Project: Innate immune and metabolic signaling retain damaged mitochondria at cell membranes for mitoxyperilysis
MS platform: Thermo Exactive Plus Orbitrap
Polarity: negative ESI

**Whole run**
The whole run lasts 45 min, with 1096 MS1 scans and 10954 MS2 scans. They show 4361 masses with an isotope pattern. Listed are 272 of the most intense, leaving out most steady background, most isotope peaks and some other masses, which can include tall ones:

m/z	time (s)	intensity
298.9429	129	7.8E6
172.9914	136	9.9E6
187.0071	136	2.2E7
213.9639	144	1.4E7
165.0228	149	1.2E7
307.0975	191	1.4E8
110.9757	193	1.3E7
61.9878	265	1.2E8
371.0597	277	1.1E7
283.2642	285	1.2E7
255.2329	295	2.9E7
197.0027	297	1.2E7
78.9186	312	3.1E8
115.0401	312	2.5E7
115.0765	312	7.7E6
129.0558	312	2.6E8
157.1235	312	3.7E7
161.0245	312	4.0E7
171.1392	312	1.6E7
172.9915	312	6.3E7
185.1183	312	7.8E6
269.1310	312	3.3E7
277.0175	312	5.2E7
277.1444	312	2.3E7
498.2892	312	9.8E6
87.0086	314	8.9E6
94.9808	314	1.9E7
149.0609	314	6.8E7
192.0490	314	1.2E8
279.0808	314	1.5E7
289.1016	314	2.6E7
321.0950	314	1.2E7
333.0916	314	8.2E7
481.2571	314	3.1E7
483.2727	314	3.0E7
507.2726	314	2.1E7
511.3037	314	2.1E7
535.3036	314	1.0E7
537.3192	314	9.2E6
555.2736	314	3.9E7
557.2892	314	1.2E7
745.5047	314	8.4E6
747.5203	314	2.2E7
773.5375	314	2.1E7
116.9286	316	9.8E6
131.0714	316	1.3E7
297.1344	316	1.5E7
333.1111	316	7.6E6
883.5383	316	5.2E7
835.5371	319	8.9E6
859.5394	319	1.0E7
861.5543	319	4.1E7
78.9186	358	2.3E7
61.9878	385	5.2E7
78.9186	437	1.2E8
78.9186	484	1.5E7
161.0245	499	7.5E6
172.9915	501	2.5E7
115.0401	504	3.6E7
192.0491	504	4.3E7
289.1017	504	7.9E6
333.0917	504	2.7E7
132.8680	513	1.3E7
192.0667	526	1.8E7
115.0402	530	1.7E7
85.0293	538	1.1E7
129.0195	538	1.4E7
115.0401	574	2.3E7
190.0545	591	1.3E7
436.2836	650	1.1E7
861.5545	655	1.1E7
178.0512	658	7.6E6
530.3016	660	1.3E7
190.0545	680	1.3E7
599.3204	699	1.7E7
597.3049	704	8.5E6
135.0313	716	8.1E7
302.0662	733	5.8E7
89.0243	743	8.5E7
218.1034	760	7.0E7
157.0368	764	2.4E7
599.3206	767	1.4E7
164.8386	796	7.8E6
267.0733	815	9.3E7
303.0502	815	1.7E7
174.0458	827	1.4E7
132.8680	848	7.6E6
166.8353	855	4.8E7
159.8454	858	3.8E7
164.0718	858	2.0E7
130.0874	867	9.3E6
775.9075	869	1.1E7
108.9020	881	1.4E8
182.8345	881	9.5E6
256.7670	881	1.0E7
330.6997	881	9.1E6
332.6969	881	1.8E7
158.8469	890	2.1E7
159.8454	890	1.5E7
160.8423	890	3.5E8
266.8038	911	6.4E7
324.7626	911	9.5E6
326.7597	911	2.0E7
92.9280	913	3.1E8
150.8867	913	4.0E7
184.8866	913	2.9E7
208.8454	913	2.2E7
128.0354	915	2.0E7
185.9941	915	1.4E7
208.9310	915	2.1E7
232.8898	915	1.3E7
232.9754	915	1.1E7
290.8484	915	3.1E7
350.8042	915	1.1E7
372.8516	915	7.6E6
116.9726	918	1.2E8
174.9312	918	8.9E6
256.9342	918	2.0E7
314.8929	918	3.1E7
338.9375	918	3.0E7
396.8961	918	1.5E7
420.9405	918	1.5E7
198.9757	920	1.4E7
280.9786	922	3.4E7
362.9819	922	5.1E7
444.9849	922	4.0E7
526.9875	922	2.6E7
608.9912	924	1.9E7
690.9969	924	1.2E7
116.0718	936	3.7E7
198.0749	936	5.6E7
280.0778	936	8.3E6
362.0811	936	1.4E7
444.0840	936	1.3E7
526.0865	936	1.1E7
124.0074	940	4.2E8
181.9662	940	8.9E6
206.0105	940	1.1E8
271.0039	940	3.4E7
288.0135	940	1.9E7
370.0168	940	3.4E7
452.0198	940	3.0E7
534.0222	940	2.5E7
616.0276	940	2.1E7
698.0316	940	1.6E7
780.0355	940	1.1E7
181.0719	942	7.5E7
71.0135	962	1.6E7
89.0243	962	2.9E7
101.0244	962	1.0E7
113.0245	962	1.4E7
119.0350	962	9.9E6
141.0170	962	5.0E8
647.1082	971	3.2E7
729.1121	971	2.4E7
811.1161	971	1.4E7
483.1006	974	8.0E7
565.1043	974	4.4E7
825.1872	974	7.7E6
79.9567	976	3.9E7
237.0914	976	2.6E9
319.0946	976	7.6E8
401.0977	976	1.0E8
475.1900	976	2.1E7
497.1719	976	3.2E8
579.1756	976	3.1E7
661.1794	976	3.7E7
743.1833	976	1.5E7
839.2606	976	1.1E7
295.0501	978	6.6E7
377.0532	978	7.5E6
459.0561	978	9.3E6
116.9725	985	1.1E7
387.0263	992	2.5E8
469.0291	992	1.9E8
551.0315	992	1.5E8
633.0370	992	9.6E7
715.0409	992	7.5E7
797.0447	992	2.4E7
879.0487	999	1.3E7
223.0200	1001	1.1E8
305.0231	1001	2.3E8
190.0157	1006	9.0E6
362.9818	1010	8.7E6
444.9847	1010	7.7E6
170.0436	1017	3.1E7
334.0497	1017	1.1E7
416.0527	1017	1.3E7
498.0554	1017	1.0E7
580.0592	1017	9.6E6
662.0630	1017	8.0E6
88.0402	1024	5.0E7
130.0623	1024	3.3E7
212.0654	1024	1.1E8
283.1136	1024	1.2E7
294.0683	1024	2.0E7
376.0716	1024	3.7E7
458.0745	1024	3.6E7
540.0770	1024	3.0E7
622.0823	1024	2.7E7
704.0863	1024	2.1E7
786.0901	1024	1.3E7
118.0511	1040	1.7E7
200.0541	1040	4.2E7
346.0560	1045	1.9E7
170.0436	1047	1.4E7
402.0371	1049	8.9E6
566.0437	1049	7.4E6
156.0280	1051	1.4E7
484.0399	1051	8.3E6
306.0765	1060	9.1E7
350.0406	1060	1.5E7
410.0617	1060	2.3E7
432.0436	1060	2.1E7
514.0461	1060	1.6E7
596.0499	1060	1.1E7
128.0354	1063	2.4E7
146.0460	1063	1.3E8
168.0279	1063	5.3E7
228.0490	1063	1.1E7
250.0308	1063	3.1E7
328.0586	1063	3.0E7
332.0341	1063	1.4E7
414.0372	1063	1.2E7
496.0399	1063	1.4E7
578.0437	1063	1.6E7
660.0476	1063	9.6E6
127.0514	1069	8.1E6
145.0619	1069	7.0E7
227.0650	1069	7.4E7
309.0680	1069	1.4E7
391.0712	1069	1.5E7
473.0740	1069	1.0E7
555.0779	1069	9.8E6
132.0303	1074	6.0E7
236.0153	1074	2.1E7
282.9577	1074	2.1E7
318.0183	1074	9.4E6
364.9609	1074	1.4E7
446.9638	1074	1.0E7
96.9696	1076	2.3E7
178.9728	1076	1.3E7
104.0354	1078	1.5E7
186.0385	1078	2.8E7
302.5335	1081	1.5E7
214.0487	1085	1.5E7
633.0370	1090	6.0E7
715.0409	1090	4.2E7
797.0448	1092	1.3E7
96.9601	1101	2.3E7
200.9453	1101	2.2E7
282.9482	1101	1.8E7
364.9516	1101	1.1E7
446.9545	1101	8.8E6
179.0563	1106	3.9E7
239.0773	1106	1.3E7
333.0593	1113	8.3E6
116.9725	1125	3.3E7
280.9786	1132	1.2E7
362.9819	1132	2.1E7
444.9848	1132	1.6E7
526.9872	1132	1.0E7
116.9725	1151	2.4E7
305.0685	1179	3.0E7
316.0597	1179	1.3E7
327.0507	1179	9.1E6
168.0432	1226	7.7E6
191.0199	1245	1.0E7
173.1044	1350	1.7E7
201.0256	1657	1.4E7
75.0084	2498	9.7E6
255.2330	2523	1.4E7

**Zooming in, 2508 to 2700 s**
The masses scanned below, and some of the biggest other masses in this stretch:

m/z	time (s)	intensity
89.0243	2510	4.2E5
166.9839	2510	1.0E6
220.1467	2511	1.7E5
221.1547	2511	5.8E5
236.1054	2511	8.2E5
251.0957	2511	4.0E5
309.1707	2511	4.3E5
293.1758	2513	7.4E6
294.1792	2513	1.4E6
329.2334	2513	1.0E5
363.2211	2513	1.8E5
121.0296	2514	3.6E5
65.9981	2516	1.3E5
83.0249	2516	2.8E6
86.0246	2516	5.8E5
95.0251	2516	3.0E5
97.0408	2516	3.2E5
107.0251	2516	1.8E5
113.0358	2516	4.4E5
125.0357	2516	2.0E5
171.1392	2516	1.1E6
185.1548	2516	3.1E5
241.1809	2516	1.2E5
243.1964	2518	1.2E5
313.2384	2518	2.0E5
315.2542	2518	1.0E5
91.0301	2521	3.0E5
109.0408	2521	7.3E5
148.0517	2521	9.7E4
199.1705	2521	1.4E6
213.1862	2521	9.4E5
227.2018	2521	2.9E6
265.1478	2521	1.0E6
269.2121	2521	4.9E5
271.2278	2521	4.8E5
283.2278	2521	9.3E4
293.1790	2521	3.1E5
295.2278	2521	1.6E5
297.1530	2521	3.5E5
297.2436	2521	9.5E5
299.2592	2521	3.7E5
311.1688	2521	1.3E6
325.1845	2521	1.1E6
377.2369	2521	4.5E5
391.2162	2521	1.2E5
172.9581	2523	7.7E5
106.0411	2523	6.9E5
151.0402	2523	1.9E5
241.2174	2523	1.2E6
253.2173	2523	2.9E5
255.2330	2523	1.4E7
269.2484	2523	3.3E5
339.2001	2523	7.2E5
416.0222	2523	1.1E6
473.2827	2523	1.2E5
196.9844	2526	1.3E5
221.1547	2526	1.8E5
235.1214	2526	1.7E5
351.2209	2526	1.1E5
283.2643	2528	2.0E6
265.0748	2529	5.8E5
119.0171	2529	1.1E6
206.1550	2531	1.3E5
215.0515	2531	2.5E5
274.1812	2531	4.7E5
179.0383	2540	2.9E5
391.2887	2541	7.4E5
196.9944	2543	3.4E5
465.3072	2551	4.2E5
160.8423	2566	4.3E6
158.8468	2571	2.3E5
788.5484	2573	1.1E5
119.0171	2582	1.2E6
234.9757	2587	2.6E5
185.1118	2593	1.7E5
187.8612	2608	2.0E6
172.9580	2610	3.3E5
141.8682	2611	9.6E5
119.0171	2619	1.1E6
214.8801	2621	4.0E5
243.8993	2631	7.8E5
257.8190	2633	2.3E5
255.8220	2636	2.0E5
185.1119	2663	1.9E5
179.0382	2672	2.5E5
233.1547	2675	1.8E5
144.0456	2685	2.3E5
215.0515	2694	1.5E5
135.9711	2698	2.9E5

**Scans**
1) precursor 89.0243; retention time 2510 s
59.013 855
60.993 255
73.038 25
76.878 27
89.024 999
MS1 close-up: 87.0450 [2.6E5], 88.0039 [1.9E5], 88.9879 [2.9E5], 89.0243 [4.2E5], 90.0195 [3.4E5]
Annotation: Best ion formula, uncertain: C3H5O3-.
Annotated peaks: m/z 89.024 C3H5O3- precursor; m/z 60.993 CHO3- (loss of C2H4); m/z 59.013 C2H3O2- (loss of CH2O)

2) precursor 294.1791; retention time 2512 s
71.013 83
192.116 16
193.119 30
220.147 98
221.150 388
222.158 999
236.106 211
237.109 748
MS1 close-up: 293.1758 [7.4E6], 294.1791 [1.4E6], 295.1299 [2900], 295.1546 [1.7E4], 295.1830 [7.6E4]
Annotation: The ion is C17H25O4-. What was isolated is the M+1 isotope of that ion.

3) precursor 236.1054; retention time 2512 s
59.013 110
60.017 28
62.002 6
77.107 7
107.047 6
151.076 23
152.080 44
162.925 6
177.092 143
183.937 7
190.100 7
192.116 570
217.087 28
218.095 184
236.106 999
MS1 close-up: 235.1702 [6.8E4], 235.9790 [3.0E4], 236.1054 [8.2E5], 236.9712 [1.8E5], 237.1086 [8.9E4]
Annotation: Precursor loses H2O to 218.095, CO2 to 192.116. Formula candidates: C9H19NO4P- 0.08. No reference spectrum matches.

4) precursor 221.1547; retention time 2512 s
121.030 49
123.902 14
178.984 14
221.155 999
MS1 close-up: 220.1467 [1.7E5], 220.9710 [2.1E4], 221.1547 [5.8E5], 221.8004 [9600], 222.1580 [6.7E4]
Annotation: Best ion formula, uncertain: C14H21O2-. Possibly formed in the source.
Annotated peaks: m/z 221.155 C14H21O2- precursor; m/z 121.030 C7H5O2-

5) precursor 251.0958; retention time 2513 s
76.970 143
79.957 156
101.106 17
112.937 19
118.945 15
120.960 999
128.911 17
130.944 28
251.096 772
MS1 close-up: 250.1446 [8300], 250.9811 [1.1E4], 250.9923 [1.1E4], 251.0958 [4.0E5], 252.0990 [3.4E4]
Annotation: Tentatively 2-octoxy-2-oxoethanesulfonic acid, CCCCCCCCOC(=O)CS(=O)(=O)O or a related isomer (C10H20O5S, [M-H]-). Likely class: Organic sulfonic acids and derivatives.
Annotated peaks: m/z 251.096 C10H19O5S- precursor; m/z 120.960 C2HO4S-; m/z 76.970 CHO2S-
Possible structures for C10H20O5S [M-H]- (probability): 0.29 2-octoxy-2-oxoethanesulfonic acid, CCCCCCCCOC(=O)CS(=O)(=O)O; 0.06 2-(6-methylheptoxy)-2-oxoethanesulfonic acid, CC(C)CCCCCOC(=O)CS(=O)(=O)O; 0.05 CCCCC(CC)COC(=O)CS(=O)(=O)O (in silico); 0.60 none of these

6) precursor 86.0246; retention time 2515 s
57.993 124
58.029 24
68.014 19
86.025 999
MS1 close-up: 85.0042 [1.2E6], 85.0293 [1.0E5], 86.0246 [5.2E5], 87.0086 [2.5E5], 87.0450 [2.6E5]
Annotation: Best ion formula, uncertain: C3H4NO2-.
Annotated peaks: m/z 86.025 C3H4NO2- precursor; m/z 68.014 C3H2NO- (loss of H2O); m/z 58.029 C2H4NO- (loss of CO); m/z 57.993 CNO2- (loss of C2H4)
Possible structures for C3H5NO2 [M-H]- (probability): 0.11 Dehydroalanine, C=C(N)C(=O)O; 0.03 4,5-dihydro-1,2-oxazol-3-ol, OC1=NOCC1; 0.86 none of these

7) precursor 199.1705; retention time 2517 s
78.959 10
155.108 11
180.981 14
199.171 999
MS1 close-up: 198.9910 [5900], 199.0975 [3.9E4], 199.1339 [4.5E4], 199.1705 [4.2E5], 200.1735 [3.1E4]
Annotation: C12H23O2-; most likely C12H24O2 as [M-H]-. No structure assigned.

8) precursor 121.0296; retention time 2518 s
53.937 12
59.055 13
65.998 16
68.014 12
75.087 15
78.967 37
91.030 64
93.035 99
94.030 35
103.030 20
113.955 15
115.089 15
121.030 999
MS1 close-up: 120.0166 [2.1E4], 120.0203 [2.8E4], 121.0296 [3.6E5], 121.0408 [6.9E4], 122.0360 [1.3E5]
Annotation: C7H5O2-; most likely C7H6O2 as [M-H]-. No structure assigned.

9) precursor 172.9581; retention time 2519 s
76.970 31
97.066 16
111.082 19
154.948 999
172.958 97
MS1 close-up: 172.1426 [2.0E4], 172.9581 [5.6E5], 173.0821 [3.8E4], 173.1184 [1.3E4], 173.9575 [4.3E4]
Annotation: Reads as inorganic or metal-containing ion.

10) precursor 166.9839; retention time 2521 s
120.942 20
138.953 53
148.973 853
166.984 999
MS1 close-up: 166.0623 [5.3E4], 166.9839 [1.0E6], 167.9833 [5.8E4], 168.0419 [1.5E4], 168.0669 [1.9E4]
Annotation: Likely iron adduct ion: FeC3H11O2S-.

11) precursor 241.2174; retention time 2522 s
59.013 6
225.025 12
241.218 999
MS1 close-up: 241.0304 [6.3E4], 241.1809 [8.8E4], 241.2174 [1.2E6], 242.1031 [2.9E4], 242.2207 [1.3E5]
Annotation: The ion is C15H29O2-. A better scan would help confirm this.

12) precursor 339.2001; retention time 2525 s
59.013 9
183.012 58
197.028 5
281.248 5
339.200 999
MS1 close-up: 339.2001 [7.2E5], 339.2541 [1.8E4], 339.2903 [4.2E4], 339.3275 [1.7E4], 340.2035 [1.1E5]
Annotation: C19H31O3S-; most likely C19H32O3S as [M-H]-. No structure assigned.
Annotated peaks: m/z 339.200 C19H31O3S- precursor; m/z 197.028 C9H9O3S-; m/z 183.012 C8H7O3S-; m/z 59.013 C2H3O2-
Possible structures for C19H32O3S [M-H]- (probability): 0.13 4-tridecan-3-ylbenzenesulfonic acid, CCCCCCCCCCC(CC)c1ccc(S(=O)(=O)O)cc1; 0.05 4-(5-methyldodecan-3-yl)benzenesulfonic acid, CCCCCCCC(C)CC(CC)c1ccc(S(=O)(=O)O)cc1; 0.04 4-tridecylbenzenesulfonic acid, CCCCCCCCCCCCCc1ccc(S(=O)(=O)O)cc1; 0.03 4-(5-methyldodecan-6-yl)benzenesulfonic acid, CCCCCCC(c1ccc(S(=O)(=O)O)cc1)C(C)CCCC; 0.75 none of these

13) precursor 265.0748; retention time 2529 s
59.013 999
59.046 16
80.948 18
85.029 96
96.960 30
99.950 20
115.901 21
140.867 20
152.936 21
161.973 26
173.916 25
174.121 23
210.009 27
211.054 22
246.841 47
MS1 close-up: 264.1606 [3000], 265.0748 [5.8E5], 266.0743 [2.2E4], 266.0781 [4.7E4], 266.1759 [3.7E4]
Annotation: Best ion formula, uncertain: C10H17O6S-. A better scan would help confirm this.
Annotated peaks: m/z 85.029 C4H5O2-; m/z 59.013 C2H3O2-

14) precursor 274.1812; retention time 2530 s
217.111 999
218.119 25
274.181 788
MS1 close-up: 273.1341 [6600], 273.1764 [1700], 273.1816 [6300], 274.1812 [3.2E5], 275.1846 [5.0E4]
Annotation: C17H24NO2-; most likely C17H25NO2 as [M-H]-. No structure assigned.
Annotated peaks: m/z 274.181 C17H24NO2- precursor; m/z 217.111 C13H15NO2-•

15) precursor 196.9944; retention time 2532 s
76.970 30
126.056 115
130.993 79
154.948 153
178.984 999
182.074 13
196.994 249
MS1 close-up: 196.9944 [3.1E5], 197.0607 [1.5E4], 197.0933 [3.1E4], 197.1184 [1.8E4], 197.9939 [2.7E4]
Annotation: Precursor loses H2O to 178.984, C3H6 to 154.948. Formula candidates: C5H9O4S2- 0.49. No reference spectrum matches.

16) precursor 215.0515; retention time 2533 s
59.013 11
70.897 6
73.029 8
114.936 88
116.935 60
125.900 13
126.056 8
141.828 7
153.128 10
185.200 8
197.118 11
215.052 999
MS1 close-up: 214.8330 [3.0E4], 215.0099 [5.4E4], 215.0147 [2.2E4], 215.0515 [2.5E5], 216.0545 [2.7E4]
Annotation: Reads as inorganic or metal-containing ion.

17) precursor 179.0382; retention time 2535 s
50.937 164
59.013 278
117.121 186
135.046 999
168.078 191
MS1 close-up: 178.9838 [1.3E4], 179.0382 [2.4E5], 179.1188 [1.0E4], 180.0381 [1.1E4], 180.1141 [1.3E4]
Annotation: Fragments with one fitting formula: 59.013 C2H3O2-. No confident formula. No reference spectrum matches.

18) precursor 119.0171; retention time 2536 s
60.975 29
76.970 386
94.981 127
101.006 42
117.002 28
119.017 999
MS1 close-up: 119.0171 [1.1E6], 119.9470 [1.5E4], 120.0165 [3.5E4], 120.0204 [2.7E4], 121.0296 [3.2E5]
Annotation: Reads as inorganic or metal-containing ion.

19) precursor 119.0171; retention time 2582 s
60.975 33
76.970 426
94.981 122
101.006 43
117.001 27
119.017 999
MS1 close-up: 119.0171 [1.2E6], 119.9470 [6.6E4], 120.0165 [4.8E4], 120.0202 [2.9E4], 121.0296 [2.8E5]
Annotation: Reads as inorganic or metal-containing ion.

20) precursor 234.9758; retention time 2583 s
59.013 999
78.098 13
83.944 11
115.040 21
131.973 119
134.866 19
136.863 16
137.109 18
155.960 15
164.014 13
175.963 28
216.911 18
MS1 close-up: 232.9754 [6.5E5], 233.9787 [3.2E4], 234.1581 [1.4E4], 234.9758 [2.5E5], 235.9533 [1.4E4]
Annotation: Fragments with one fitting formula: 59.013 C2H3O2-. Formula candidates: C6H4ClN2O6- 0.23. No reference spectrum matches.

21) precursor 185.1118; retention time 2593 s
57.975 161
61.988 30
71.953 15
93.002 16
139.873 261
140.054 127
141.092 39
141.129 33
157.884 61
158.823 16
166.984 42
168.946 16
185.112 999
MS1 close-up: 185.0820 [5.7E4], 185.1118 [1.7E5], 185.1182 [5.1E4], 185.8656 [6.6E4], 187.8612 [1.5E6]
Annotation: The ion is C9H17N2S-.

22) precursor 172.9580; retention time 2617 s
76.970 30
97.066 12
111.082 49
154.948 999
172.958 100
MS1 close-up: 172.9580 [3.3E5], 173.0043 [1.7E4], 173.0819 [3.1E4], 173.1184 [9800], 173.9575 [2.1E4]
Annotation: Reads as inorganic or metal-containing ion.

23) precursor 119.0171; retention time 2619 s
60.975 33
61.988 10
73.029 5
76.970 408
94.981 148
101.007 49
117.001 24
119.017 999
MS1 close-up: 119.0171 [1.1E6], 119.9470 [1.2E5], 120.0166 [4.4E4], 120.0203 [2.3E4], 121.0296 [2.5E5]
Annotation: Reads as inorganic or metal-containing ion.

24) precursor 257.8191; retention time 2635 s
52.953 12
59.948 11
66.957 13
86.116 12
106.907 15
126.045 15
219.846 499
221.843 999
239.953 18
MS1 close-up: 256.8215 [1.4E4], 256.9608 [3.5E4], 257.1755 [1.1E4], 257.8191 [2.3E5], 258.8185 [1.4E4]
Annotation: Reads as inorganic or metal-containing ion.

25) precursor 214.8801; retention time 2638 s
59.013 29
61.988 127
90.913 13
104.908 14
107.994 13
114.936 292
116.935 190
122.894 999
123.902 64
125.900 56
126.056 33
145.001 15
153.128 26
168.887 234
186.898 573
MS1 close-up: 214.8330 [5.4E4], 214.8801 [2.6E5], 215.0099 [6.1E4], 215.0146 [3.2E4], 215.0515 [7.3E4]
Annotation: Reads as inorganic or metal-containing ion. The spectrum may be mixed.

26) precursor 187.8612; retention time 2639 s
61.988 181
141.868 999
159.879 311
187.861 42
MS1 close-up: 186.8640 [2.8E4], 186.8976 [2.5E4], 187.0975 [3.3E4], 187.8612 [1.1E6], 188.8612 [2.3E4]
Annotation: Reads as inorganic or metal-containing ion.

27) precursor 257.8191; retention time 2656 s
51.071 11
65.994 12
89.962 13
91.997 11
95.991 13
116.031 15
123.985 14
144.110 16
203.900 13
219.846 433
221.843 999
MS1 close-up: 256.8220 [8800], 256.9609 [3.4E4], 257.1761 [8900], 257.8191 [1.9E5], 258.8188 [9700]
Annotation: Reads as inorganic or metal-containing ion.

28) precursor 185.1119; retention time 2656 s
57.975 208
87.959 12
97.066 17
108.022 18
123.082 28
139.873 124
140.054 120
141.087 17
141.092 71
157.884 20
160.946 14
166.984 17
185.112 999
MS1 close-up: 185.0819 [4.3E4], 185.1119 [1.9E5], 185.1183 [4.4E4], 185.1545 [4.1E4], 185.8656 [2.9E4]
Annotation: C9H17N2S-; most likely C9H18N2S as [M-H]-. No structure assigned.
Annotated peaks: m/z 185.112 C9H17N2S- precursor; m/z 140.054 C7H10NS- (loss of C2H7N); m/z 57.975 CNS-
Possible structures for C9H18N2S [M-H]- (probability): 0.57 3-cyclohexyl-1,1-dimethylthiourea, CN(C)C(=S)NC1CCCCC1; 0.43 none of these

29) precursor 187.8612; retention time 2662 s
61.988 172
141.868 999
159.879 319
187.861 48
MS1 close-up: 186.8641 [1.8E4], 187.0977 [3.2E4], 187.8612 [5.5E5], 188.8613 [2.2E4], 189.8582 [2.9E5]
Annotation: Reads as inorganic or metal-containing ion.

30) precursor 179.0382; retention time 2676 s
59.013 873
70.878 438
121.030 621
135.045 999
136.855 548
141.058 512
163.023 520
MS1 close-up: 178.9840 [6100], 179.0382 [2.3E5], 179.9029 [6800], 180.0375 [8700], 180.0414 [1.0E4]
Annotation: Best ion formula, uncertain: C6H11O4S-. A better scan would help confirm this.

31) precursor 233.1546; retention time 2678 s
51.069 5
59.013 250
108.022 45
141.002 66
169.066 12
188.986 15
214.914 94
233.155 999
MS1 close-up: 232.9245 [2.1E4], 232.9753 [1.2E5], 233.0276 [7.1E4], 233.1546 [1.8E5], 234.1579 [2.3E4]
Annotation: Best ion formula, uncertain: C15H21O2-. The spectrum may be mixed.
Annotated peaks: m/z 233.155 C15H21O2- precursor; m/z 108.022 C6H4O2-•; m/z 59.013 C2H3O2-

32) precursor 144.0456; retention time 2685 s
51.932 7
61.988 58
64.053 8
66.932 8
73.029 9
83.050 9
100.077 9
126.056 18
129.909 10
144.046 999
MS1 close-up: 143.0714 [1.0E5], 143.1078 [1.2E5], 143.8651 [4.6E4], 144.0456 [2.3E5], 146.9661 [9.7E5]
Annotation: Best ion formula, uncertain: C9H6NO-.

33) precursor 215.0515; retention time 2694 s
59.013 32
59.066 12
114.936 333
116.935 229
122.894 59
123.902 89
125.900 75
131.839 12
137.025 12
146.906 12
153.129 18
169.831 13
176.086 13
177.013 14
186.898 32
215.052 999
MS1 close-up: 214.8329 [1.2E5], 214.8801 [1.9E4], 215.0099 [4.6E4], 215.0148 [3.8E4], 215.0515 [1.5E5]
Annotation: Reads as inorganic or metal-containing ion. The spectrum may be mixed.

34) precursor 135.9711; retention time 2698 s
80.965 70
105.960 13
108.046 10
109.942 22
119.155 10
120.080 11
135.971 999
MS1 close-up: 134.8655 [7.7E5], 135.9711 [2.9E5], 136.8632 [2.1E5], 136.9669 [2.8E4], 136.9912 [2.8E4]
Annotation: Best ion formula, uncertain: C2H2NO4S-. This spectrum alone may not be enough to confirm it.
Annotated peaks: m/z 135.971 C2H2NO4S- precursor; m/z 105.960 CNO3S- (loss of CH2O); m/z 80.965 HO3S- (loss of C2HNO)

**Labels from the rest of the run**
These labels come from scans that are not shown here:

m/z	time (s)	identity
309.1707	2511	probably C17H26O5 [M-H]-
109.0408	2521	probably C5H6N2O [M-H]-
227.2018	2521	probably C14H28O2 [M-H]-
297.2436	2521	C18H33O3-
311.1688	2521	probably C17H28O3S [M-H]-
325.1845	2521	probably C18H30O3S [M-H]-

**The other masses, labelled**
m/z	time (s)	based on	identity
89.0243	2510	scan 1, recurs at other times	tentatively C3H5O3- (perhaps background, or a peak's tail)
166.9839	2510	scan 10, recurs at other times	probably an iron adduct ion (perhaps background, or a peak's tail)
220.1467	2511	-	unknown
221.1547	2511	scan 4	tentatively C14H21O2-
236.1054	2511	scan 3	unknown
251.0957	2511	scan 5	tentatively 2-octoxy-2-oxoethanesulfonic acid or an isomer, C10H20O5S [M-H]-, usually a lab contaminant
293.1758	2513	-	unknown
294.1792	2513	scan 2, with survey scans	probably an isotope peak of 293.1758
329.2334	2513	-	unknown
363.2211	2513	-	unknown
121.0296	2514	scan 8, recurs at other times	probably C7H6O2 [M-H]- (perhaps background, or a peak's tail)
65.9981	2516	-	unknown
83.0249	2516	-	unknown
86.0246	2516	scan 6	tentatively C3H4NO2-
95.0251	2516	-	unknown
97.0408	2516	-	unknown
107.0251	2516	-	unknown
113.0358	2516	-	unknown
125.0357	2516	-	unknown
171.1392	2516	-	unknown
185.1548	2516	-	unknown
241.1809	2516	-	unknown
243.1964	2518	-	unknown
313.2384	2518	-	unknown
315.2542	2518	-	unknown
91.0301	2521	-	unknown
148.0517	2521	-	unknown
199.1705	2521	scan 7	probably C12H24O2 [M-H]-
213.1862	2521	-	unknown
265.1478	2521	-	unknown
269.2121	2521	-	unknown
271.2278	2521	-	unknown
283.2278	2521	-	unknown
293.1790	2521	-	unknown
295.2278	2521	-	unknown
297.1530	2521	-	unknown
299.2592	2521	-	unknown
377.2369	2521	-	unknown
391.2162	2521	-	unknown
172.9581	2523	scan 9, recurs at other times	probably an inorganic or metal-containing ion (perhaps background, or a peak's tail)
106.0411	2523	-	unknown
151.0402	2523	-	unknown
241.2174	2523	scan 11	probably C15H29O2-
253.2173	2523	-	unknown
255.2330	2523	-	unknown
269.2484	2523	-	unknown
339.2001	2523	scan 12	probably C19H32O3S [M-H]-
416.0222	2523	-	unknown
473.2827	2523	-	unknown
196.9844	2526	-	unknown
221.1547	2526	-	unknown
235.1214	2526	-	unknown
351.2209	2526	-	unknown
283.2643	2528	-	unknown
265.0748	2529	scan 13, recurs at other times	tentatively C10H17O6S- (perhaps background, or a peak's tail)
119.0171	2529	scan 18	probably an inorganic or metal-containing ion
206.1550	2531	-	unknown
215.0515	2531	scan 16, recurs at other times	probably an inorganic or metal-containing ion (perhaps background, or a peak's tail)
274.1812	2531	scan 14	probably C17H25NO2 [M-H]-
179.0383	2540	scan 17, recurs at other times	unknown (perhaps background, or a peak's tail)
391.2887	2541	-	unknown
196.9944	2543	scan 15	unknown
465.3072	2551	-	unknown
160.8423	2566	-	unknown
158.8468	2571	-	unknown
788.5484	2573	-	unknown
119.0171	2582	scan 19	probably an inorganic or metal-containing ion
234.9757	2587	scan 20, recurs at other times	unknown (perhaps background, or a peak's tail)
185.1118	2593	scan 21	probably C9H17N2S-
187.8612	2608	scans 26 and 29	probably an inorganic or metal-containing ion
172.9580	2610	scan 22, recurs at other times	probably an inorganic or metal-containing ion (perhaps background, or a peak's tail)
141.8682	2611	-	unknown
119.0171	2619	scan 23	probably an inorganic or metal-containing ion
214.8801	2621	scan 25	probably an inorganic or metal-containing ion
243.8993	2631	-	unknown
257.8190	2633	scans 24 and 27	probably an inorganic or metal-containing ion
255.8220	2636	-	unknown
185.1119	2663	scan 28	probably C9H18N2S [M-H]-
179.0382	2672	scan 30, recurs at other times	tentatively C6H11O4S- (perhaps background, or a peak's tail)
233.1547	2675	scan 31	tentatively C15H21O2- (the spectrum may be mixed)
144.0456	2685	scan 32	tentatively C9H6NO-
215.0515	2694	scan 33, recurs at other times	probably an inorganic or metal-containing ion (perhaps background, or a peak's tail)
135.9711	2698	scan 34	tentatively C2H2NO4S-